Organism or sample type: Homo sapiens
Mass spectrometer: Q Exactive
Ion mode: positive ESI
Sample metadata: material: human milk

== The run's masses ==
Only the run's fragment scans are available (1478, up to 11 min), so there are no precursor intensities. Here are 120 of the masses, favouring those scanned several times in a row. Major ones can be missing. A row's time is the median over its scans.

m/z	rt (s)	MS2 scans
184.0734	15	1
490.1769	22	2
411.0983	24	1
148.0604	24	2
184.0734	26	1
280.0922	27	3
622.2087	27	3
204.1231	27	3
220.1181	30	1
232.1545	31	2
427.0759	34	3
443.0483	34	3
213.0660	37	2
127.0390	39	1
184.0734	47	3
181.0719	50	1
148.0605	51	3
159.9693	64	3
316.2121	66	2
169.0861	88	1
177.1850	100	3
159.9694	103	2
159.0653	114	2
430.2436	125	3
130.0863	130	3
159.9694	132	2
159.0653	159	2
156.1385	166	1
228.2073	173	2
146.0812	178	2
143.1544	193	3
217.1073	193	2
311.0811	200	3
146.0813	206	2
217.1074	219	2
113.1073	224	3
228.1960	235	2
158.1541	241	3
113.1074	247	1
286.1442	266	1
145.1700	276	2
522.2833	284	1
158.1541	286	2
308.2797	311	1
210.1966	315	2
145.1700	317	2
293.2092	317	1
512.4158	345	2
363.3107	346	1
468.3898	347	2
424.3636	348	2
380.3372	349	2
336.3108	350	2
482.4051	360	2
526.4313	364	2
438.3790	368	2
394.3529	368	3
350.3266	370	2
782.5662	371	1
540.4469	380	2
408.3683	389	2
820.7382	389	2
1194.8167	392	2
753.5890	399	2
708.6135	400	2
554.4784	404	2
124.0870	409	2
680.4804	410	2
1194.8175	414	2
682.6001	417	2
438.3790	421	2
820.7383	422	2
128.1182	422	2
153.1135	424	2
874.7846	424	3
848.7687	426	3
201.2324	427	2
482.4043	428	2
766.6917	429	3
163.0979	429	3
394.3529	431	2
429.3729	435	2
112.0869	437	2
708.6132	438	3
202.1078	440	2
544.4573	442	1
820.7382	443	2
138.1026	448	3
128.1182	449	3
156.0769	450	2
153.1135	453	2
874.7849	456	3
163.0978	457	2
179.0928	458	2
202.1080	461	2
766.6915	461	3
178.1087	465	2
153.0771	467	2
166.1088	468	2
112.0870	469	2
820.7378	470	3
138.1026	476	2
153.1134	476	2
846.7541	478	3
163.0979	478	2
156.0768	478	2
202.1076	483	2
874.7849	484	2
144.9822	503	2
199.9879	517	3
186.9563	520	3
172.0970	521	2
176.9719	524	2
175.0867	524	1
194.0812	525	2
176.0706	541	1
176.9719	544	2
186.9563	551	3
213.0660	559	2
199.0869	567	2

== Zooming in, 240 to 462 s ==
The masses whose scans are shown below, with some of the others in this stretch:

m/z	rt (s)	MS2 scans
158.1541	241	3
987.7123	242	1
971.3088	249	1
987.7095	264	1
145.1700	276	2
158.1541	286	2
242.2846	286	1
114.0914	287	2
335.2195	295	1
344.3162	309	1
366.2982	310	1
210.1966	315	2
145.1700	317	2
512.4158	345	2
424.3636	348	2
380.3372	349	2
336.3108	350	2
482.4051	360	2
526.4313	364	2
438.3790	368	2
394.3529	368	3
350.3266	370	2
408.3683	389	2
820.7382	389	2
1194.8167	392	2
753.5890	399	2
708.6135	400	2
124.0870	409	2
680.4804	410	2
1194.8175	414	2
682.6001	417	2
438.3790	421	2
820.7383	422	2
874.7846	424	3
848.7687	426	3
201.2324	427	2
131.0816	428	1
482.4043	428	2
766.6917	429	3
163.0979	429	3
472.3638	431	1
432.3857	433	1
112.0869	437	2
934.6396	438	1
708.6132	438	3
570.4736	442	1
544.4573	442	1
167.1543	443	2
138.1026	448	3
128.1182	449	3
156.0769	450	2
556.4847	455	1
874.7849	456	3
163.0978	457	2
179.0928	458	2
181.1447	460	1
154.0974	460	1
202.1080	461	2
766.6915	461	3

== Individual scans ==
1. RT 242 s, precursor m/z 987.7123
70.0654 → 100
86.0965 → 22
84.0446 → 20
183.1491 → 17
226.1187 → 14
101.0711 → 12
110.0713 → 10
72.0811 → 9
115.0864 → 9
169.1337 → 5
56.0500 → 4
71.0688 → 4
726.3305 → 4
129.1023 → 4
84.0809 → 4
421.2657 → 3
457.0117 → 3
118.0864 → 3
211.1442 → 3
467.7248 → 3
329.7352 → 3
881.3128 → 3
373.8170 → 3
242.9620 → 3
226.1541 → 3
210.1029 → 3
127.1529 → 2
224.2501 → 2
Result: Fragments with one fitting formula: 169.1337 C9H17N2O+, 115.0864 C5H11N2O+, 110.0713 C5H8N3+, 101.0711 C4H9N2O+, 86.0965 C5H12N+, 84.0446 C4H6NO+, 72.0811 C4H10N+, 70.0654 C4H8N+. Commonly read as 86.0965 (leucine or isoleucine immonium), 84.0446 (glutamate or glutamine fragment), 70.0654 (proline immonium), though other structures fit. No confident formula. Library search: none.

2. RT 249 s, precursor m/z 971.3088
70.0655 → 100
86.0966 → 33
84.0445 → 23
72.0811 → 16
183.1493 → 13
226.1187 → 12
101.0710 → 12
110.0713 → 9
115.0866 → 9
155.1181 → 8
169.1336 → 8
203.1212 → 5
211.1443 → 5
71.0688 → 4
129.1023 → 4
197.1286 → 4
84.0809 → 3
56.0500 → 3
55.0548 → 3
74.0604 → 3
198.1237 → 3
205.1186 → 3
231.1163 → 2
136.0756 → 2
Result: Fragments with one fitting formula: 169.1336 C9H17N2O+, 155.1181 C8H15N2O+, 115.0866 C5H11N2O+, 110.0713 C5H8N3+, 101.0710 C4H9N2O+, 86.0966 C5H12N+, 84.0445 C4H6NO+, 72.0811 C4H10N+, 70.0655 C4H8N+. Commonly read as 86.0966 (leucine or isoleucine immonium), 84.0445 (glutamate or glutamine fragment), 70.0655 (proline immonium), though other structures fit. No confident formula. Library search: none.

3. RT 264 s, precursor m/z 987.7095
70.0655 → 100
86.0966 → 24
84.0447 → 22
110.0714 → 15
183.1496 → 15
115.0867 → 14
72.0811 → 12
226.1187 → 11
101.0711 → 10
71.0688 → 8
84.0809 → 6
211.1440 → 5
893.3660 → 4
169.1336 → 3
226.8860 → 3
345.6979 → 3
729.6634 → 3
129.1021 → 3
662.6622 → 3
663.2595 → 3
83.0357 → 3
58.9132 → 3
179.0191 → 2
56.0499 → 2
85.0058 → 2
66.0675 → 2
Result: Fragments with one fitting formula: 115.0867 C5H11N2O+, 110.0714 C5H8N3+, 101.0711 C4H9N2O+, 86.0966 C5H12N+, 84.0809 C5H10N+, 84.0447 C4H6NO+, 72.0811 C4H10N+, 70.0655 C4H8N+. Commonly read as 86.0966 (leucine or isoleucine immonium), 84.0447 (glutamate or glutamine fragment), 70.0655 (proline immonium), though other structures fit. No confident formula. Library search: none.

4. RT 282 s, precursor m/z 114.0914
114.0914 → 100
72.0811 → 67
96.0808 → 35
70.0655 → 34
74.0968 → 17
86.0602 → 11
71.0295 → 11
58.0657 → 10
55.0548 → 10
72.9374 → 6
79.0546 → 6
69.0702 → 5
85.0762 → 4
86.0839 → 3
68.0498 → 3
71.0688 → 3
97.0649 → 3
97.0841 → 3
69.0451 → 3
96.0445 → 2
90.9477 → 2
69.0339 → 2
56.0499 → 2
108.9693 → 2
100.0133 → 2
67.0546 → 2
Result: Ion C6H12NO+, likely [M+H]+ of C6H11NO; structure open. Estimated probability 0.88.
Candidates for C6H11NO [M+H]+, with the chance of each:
- 3-iminohexan-2-one, CCCC(=N)C(C)=O, p=0.04
- 2-Acetylpyrrolidine, CC(=O)C1CCCN1, p=0.04
- 5-iminohexan-2-one, CC(=N)CCC(C)=O, p=0.03
- other, p=0.89
Annotated peaks:
- 55.0548: C4H7+ loss of C2H5NO
- 58.0657: C3H8N+ loss of C3H4O
- 68.0498: C4H6N+ loss of C2H6O
- 69.0702: C5H9+ loss of CH3NO
- 70.0655: C4H8N+ loss of C2H4O
- 72.0811: C4H10N+ loss of C2H2O
- 79.0546: C6H7+ loss of H2O + NH3
- 86.0602: C4H8NO+ loss of C2H4
- 96.0808: C6H10N+ loss of H2O
- 97.0649: C6H9O+ loss of NH3
- 114.0914: precursor

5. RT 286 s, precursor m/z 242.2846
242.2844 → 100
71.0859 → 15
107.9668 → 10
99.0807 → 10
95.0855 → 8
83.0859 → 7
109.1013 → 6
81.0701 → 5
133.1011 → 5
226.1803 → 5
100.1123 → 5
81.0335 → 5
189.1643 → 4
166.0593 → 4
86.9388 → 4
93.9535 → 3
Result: Tentative composition C16H36N+.

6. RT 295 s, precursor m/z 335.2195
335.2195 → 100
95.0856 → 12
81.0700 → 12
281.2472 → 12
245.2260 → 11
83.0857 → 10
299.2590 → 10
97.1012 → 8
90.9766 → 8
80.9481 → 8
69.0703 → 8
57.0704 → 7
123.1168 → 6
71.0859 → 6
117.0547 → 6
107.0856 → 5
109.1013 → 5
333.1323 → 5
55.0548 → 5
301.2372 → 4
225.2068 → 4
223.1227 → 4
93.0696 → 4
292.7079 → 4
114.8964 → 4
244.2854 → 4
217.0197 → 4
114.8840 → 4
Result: Ion C18H32NaO4+, likely [M+Na]+ of C18H32O4; structure open. Another ion of the same compound would help confirm this. Estimated probability 0.79.
Annotated peaks:
- 55.0548: C4H7+
- 57.0704: C4H9+
- 69.0703: C5H9+
- 71.0859: C5H11+
- 81.0700: C6H9+
- 83.0857: C6H11+
- 93.0696: C7H9+
- 95.0856: C7H11+
- 97.1012: C7H13+
- 107.0856: C8H11+
- 109.1013: C8H13+
- 117.0547: C5H9O3+
- 123.1168: C9H15+
- 335.2195: precursor

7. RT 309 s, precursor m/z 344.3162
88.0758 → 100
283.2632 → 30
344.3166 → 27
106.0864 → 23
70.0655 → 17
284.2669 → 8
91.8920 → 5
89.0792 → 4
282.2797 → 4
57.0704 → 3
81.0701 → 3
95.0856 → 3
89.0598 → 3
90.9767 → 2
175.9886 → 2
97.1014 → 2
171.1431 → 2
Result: Tentatively N,N-bis(2-hydroxyethyl)hexadecanamide, CCCCCCCCCCCCCCCC(=O)N(CCO)CCO or a related isomer (C20H41NO3, [M+H]+). Estimated probability 0.65. Class: Fatty Acyls.
Annotated peaks:
- 70.0655: C4H8N+
- 88.0758: C4H10NO+
- 106.0864: C4H12NO2+
- 283.2632: C18H35O2+ loss of C2H7NO
- 344.3166: precursor

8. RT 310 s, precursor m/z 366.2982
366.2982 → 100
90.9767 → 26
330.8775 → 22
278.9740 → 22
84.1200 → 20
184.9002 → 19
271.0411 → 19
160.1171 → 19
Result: Comes out with scan 7, and the two masses fit one molecule, C20H41NO3, as [M+H]+ there and [M+Na]+ here. So this ion is probably C20H41NNaO3+.

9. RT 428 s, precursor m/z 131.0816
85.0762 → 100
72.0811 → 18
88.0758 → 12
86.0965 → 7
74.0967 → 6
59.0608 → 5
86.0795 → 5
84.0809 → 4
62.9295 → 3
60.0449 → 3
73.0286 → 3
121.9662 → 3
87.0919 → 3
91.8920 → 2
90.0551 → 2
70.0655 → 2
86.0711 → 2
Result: Ion C5H11N2O2+, likely [M+H]+ of C5H10N2O2; structure open. Estimated probability 0.89.
Annotated peaks:
- 59.0608: C2H7N2+ loss of C3H4O2
- 72.0811: C4H10N+ loss of CHNO2
- 85.0762: C4H9N2+ loss of CH2O2
- 88.0758: C4H10NO+ loss of HNCO

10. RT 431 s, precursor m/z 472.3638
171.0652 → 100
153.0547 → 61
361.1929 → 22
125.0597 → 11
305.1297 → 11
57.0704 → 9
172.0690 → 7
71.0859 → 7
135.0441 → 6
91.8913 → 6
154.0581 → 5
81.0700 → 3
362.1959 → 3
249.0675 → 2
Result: Ion C26H50NO6+, likely [M+NH4]+ of C26H46O6; structure open. Estimated probability 0.88.
Annotated peaks:
- 57.0704: C4H9+
- 71.0859: C5H11+
- 125.0597: C7H9O2+
- 135.0441: C8H7O2+
- 153.0547: C8H9O3+
- 171.0652: C8H11O4+

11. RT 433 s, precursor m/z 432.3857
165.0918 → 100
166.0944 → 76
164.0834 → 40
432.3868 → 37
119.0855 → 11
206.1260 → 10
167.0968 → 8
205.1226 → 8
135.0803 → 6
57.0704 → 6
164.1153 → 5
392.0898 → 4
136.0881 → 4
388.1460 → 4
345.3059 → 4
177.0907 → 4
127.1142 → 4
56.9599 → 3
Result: Fragments with one fitting formula: 135.0803 C9H11O+, 119.0855 C9H11+. No confident formula. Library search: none.

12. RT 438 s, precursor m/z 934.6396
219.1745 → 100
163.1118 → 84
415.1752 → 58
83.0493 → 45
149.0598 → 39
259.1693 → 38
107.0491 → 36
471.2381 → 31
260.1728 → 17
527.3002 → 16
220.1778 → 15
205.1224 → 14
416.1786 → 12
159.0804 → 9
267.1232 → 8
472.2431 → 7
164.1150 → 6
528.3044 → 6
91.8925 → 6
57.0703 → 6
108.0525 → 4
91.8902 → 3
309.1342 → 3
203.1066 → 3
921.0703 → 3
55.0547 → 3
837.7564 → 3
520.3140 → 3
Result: Tentatively CC(C)(C)c1cc(CCC(=O)OCC(CO)(COC(=O)CCc2cc(C(C)(C)C)c(O)c(C(C)(C)C)c2)COC(=O)CCc2cc(C(C)(C)C)c(O)c(C(C)(C)C)c2)cc(C(C)(C)C)c1O (C56H84O10, [M+NH4]+). Estimated probability 0.68. Class: Benzene and substituted derivatives.
Candidates for C56H84O10 [M+NH4]+, with the chance of each:
- CC(C)(C)c1cc(CCC(=O)OCC(CO)(COC(=O)CCc2cc(C(C)(C)C)c(O)c(C(C)(C)C)c2)COC(=O)CCc2cc(C(C)(C)C)c(O)c(C(C)(C)C)c2)cc(C(C)(C)C)c1O, p=0.68
- other, p=0.32
Annotated peaks:
- 57.0703: C4H9+
- 83.0493: C5H7O+
- 107.0491: C7H7O+
- 149.0598: C9H9O2+
- 159.0804: C11H11O+
- 163.1118: C11H15O+
- 205.1224: C13H17O2+
- 219.1745: C15H23O+
- 259.1693: C17H23O2+
- 267.1232: C14H19O5+
- 415.1752: C23H27O7+
- 471.2381: C27H35O7+
- 527.3002: C31H43O7+

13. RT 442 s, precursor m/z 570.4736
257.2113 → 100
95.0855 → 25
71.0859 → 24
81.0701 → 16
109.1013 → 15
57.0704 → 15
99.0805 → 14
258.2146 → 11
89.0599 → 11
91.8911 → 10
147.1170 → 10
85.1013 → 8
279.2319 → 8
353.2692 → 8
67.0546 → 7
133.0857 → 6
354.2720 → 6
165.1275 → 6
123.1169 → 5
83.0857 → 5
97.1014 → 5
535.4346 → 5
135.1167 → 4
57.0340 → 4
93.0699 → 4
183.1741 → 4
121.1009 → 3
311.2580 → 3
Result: Tentative composition C33H64NO6+.
Annotated peaks:
- 57.0340: C3H5O+
- 57.0704: C4H9+
- 67.0546: C5H7+
- 71.0859: C5H11+
- 81.0701: C6H9+
- 83.0857: C6H11+
- 85.1013: C6H13+
- 95.0855: C7H11+
- 97.1014: C7H13+
- 99.0805: C6H11O+
- 109.1013: C8H13+
- 123.1169: C9H15+
- 135.1167: C10H15+
- 147.1170: C11H15+
- 165.1275: C11H17O+
- 257.2113: C15H29O3+
- 279.2319: C18H31O2+
- 353.2692: C21H37O4+
- 535.4346: C33H59O5+ loss of H2O + NH3

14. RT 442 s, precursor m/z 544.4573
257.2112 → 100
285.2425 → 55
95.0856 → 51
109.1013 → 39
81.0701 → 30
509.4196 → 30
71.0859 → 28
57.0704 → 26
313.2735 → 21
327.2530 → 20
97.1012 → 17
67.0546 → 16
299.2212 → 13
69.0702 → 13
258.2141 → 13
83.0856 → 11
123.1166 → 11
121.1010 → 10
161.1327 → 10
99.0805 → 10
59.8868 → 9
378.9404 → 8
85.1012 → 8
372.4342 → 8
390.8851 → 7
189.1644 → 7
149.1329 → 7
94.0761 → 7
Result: Tentative composition C31H62NO6+.
Annotated peaks:
- 57.0704: C4H9+
- 67.0546: C5H7+
- 69.0702: C5H9+
- 71.0859: C5H11+
- 81.0701: C6H9+
- 83.0856: C6H11+
- 85.1012: C6H13+
- 95.0856: C7H11+
- 97.1012: C7H13+
- 99.0805: C6H11O+
- 109.1013: C8H13+
- 121.1010: C9H13+
- 123.1166: C9H15+
- 149.1329: C11H17+
- 161.1327: C12H17+
- 189.1644: C14H21+
- 257.2112: C15H29O3+
- 285.2425: C17H33O3+
- 299.2212: C17H31O4+
- 313.2735: C19H37O3+
- 327.2530: C19H35O4+
- 509.4196: C31H57O5+ loss of H2O + NH3

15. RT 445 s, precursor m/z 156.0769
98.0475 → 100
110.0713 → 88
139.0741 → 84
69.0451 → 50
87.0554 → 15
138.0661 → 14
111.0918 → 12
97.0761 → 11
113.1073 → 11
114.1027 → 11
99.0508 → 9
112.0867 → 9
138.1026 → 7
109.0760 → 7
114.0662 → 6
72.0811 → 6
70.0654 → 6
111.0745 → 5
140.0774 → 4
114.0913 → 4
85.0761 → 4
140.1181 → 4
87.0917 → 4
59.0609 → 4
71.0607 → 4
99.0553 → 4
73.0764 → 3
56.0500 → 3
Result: Likely histidine, NC(Cc1c[nH]cn1)C(=O)O (C6H9N3O2, [M+H]+). Estimated probability 0.76.
Candidates for C6H9N3O2 [M+H]+, with the chance of each:
- histidine, NC(Cc1c[nH]cn1)C(=O)O, p=0.76
- other, p=0.24
Annotated peaks:
- 69.0451: C3H5N2+ loss of C3H5NO2
- 70.0654: C4H8N+ loss of C2H2N2O2
- 72.0811: C4H10N+ loss of C2N2O2
- 87.0554: C3H7N2O+ loss of C3H3NO
- 97.0761: C5H9N2+ loss of CHNO2
- 110.0713: C5H8N3+ histidine immonium
- 112.0867: C5H10N3+ loss of CO2
- 114.0662: C4H8N3O+ loss of C2H2O
- 138.0661: C6H8N3O+ loss of H2O
- 139.0741: C6H9N3O+•

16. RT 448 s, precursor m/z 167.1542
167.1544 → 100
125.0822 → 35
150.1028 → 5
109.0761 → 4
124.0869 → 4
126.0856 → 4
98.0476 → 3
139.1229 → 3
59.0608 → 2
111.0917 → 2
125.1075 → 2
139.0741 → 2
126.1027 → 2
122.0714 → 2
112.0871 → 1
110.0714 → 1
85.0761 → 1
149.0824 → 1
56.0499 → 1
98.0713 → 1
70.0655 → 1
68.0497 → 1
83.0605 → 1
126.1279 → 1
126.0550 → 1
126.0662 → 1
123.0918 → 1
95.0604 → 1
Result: Tentative composition C10H19N2+. Another ion of the same compound would help confirm this.

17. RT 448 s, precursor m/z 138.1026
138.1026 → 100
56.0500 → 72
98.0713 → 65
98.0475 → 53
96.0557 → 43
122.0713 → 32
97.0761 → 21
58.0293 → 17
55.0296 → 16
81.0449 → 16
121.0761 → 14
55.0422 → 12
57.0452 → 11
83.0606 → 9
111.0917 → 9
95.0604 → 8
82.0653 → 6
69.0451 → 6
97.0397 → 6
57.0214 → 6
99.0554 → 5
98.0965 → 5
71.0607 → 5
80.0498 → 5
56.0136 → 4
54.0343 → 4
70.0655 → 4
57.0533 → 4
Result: Ion C7H12N3+, likely [M+H]+ of C7H11N3; structure open. Estimated probability 0.82.
Annotated peaks:
- 54.0343: C3H4N+ loss of C4H8N2
- 55.0296: C2H3N2+ loss of C5H9N
- 56.0500: C3H6N+ loss of C4H6N2
- 57.0452: C2H5N2+ loss of C5H7N
- 69.0451: C3H5N2+ loss of C4H7N
- 70.0655: C4H8N+ loss of C3H4N2
- 71.0607: C3H7N2+ loss of C4H5N
- 80.0498: C5H6N+ loss of C2H6N2
- 81.0449: C4H5N2+ loss of C3H7N
- 82.0653: C5H8N+ loss of C2H4N2
- 83.0606: C4H7N2+ loss of C3H5N
- 95.0604: C5H7N2+ loss of C2H5N
- 96.0557: C4H6N3+ loss of C3H6
- 97.0761: C5H9N2+ loss of C2H3N
- 98.0713: C4H8N3+ loss of C3H4
- 98.0965: C6H12N+ loss of CN2
- 111.0917: C6H11N2+ loss of HCN
- 121.0761: C7H9N2+ loss of NH3
- 122.0713: C6H8N3+ loss of CH4
- 138.1026: precursor

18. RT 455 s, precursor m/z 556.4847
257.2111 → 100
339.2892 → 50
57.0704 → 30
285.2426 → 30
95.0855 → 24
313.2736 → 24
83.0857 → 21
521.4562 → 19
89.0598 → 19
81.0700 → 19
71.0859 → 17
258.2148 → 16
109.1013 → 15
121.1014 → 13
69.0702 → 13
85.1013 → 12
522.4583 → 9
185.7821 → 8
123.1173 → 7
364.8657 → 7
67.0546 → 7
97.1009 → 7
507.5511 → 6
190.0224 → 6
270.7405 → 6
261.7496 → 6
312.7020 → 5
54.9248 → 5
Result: Fragments with one fitting formula: 123.1173 C9H15+, 121.1014 C9H13+, 109.1013 C8H13+, 97.1009 C7H13+, 95.0855 C7H11+, 89.0598 C4H9O2+, 85.1013 C6H13+, 83.0857 C6H11+, 81.0700 C6H9+, 71.0859 C5H11+, 69.0702 C5H9+, 67.0546 C5H7+, 57.0704 C4H9+. Commonly read as 89.0598 (polyethylene glycol unit), though other structures fit. No confident formula. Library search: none.

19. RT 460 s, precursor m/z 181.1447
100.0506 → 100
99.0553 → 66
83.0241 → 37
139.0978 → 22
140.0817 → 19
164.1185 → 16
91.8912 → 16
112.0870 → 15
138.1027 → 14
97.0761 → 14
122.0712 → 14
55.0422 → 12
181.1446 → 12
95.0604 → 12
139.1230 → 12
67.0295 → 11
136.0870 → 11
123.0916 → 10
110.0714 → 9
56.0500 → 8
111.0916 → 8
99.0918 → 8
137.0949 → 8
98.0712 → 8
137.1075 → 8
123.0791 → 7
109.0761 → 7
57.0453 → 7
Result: Tentative composition C9H17N4+. This spectrum alone may not be enough to confirm it. Much of the strong signal is not assigned to this ion.

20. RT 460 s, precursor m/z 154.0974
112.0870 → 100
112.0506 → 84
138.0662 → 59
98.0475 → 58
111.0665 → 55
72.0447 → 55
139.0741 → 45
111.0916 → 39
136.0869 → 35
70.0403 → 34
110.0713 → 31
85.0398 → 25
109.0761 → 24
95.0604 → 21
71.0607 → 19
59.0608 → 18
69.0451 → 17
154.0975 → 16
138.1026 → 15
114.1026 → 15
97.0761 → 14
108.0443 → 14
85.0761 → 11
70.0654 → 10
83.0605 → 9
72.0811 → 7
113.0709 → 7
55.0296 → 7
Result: Ion C7H12N3O+, likely [M+H]+ of C7H11N3O; structure open. Estimated probability 0.80.
Candidates for C7H11N3O [M+H]+, with the chance of each:
- N-Acetylhistamine, CC(=O)NCCc1c[nH]cn1, p=0.45
- other, p=0.55
Annotated peaks:
- 55.0296: C2H3N2+ loss of C5H9NO
- 59.0608: C2H7N2+ loss of C5H5NO
- 69.0451: C3H5N2+ loss of C4H7NO
- 70.0654: C4H8N+ loss of C3H4N2O
- 71.0607: C3H7N2+ loss of C4H5NO
- 72.0447: C3H6NO+ loss of C4H6N2
- 72.0811: C4H10N+ loss of C3H2N2O
- 83.0605: C4H7N2+ loss of C3H5NO
- 85.0398: C3H5N2O+ loss of C4H7N
- 85.0761: C4H9N2+ loss of C3H3NO
- 95.0604: C5H7N2+ loss of C2H5NO
- 97.0761: C5H9N2+ loss of C2H3NO
- 108.0443: C6H6NO+ loss of CH6N2
- 109.0761: C6H9N2+ loss of CH3NO
- 110.0713: C5H8N3+ loss of C2H4O
- 111.0916: C6H11N2+ loss of HNCO
- 112.0506: C4H6N3O+ loss of C3H6
- 112.0870: C5H10N3+ loss of C2H2O
- 113.0709: C5H9N2O+ loss of C2H3N
- 136.0869: C7H10N3+ loss of H2O
- 138.0662: C6H8N3O+ loss of CH4
- 139.0741: C6H9N3O+•
- 154.0975: precursor

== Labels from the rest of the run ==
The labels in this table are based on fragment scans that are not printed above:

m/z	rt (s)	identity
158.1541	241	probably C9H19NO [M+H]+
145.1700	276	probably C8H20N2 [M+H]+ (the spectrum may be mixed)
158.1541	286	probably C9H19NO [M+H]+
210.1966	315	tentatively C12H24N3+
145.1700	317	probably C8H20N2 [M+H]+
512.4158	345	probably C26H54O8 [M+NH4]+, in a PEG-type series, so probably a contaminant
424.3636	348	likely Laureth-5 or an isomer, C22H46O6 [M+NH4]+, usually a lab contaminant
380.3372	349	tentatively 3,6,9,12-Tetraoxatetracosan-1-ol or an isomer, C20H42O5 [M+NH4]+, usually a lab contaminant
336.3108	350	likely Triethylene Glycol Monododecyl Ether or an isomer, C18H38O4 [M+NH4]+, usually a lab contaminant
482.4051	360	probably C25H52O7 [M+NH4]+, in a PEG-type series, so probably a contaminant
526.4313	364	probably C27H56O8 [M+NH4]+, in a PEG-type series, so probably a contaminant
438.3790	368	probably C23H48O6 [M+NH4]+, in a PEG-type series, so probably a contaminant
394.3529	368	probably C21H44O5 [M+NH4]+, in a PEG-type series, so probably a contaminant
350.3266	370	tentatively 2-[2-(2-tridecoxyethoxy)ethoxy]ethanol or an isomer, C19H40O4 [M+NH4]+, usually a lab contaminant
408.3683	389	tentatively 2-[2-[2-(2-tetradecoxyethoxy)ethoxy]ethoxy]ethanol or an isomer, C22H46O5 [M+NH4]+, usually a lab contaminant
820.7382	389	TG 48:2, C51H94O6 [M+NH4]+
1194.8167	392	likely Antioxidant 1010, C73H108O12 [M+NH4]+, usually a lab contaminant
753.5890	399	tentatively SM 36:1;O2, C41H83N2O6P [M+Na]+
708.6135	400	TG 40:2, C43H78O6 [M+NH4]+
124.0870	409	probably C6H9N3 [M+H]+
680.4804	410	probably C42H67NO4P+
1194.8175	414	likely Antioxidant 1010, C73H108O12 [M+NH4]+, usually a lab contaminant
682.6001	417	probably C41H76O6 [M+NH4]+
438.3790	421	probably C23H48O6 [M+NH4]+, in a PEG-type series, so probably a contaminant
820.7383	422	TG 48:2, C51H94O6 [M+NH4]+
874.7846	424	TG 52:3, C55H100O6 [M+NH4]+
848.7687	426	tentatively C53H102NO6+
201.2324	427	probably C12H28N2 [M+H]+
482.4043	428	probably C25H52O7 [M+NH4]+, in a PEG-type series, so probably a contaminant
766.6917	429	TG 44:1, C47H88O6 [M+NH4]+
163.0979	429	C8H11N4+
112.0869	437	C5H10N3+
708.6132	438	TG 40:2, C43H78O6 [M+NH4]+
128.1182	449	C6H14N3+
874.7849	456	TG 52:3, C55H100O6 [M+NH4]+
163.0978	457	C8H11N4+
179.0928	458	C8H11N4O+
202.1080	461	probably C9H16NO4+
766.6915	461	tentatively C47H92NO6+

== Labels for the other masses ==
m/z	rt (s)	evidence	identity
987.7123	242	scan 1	unknown
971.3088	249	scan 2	unknown
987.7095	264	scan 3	unknown
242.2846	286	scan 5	tentatively C16H36N+
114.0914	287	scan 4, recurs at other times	probably C6H11NO [M+H]+ (perhaps background, or a peak's tail)
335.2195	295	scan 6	probably C18H32O4 [M+Na]+
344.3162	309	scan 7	tentatively N,N-bis(2-hydroxyethyl)hexadecanamide or an isomer, C20H41NO3 [M+H]+, usually a lab contaminant
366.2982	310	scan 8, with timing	probably [M+Na]+ of the molecule that gives 344.3162 (tentatively N,N-bis(2-hydroxyethyl)hexadecanamide or an isomer), usually a lab contaminant
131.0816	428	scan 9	probably C5H10N2O2 [M+H]+
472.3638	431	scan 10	probably C26H46O6 [M+NH4]+
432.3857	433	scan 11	unknown
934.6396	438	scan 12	tentatively CC(C)(C)c1cc(CCC(=O)OCC(CO)(COC(=O)CCc2cc(C(C)(C)C)c(O)c(C(C)(C)C)c2)COC(=O)CCc2cc(C(C)(C)C)c(O)c(C(C)(C)C)c2)cc(C(C)(C)C)c1O, C56H84O10 [M+NH4]+, usually a lab contaminant
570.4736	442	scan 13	tentatively C33H64NO6+
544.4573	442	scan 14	tentatively C31H62NO6+
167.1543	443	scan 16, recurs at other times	tentatively C10H19N2+ (perhaps background, or a peak's tail)
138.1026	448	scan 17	probably C7H11N3 [M+H]+
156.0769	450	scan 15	likely histidine, C6H9N3O2 [M+H]+
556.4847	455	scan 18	unknown
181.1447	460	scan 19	tentatively C9H17N4+ (the spectrum may be mixed)
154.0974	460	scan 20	probably C7H11N3O [M+H]+

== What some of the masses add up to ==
- At 309 s, 2 masses probably come from one molecule, tentatively N,N-bis(2-hydroxyethyl)hexadecanamide or an isomer (C20H41NO3), usually a lab contaminant: 344.3162 [M+H]+ and 366.2982 [M+Na]+.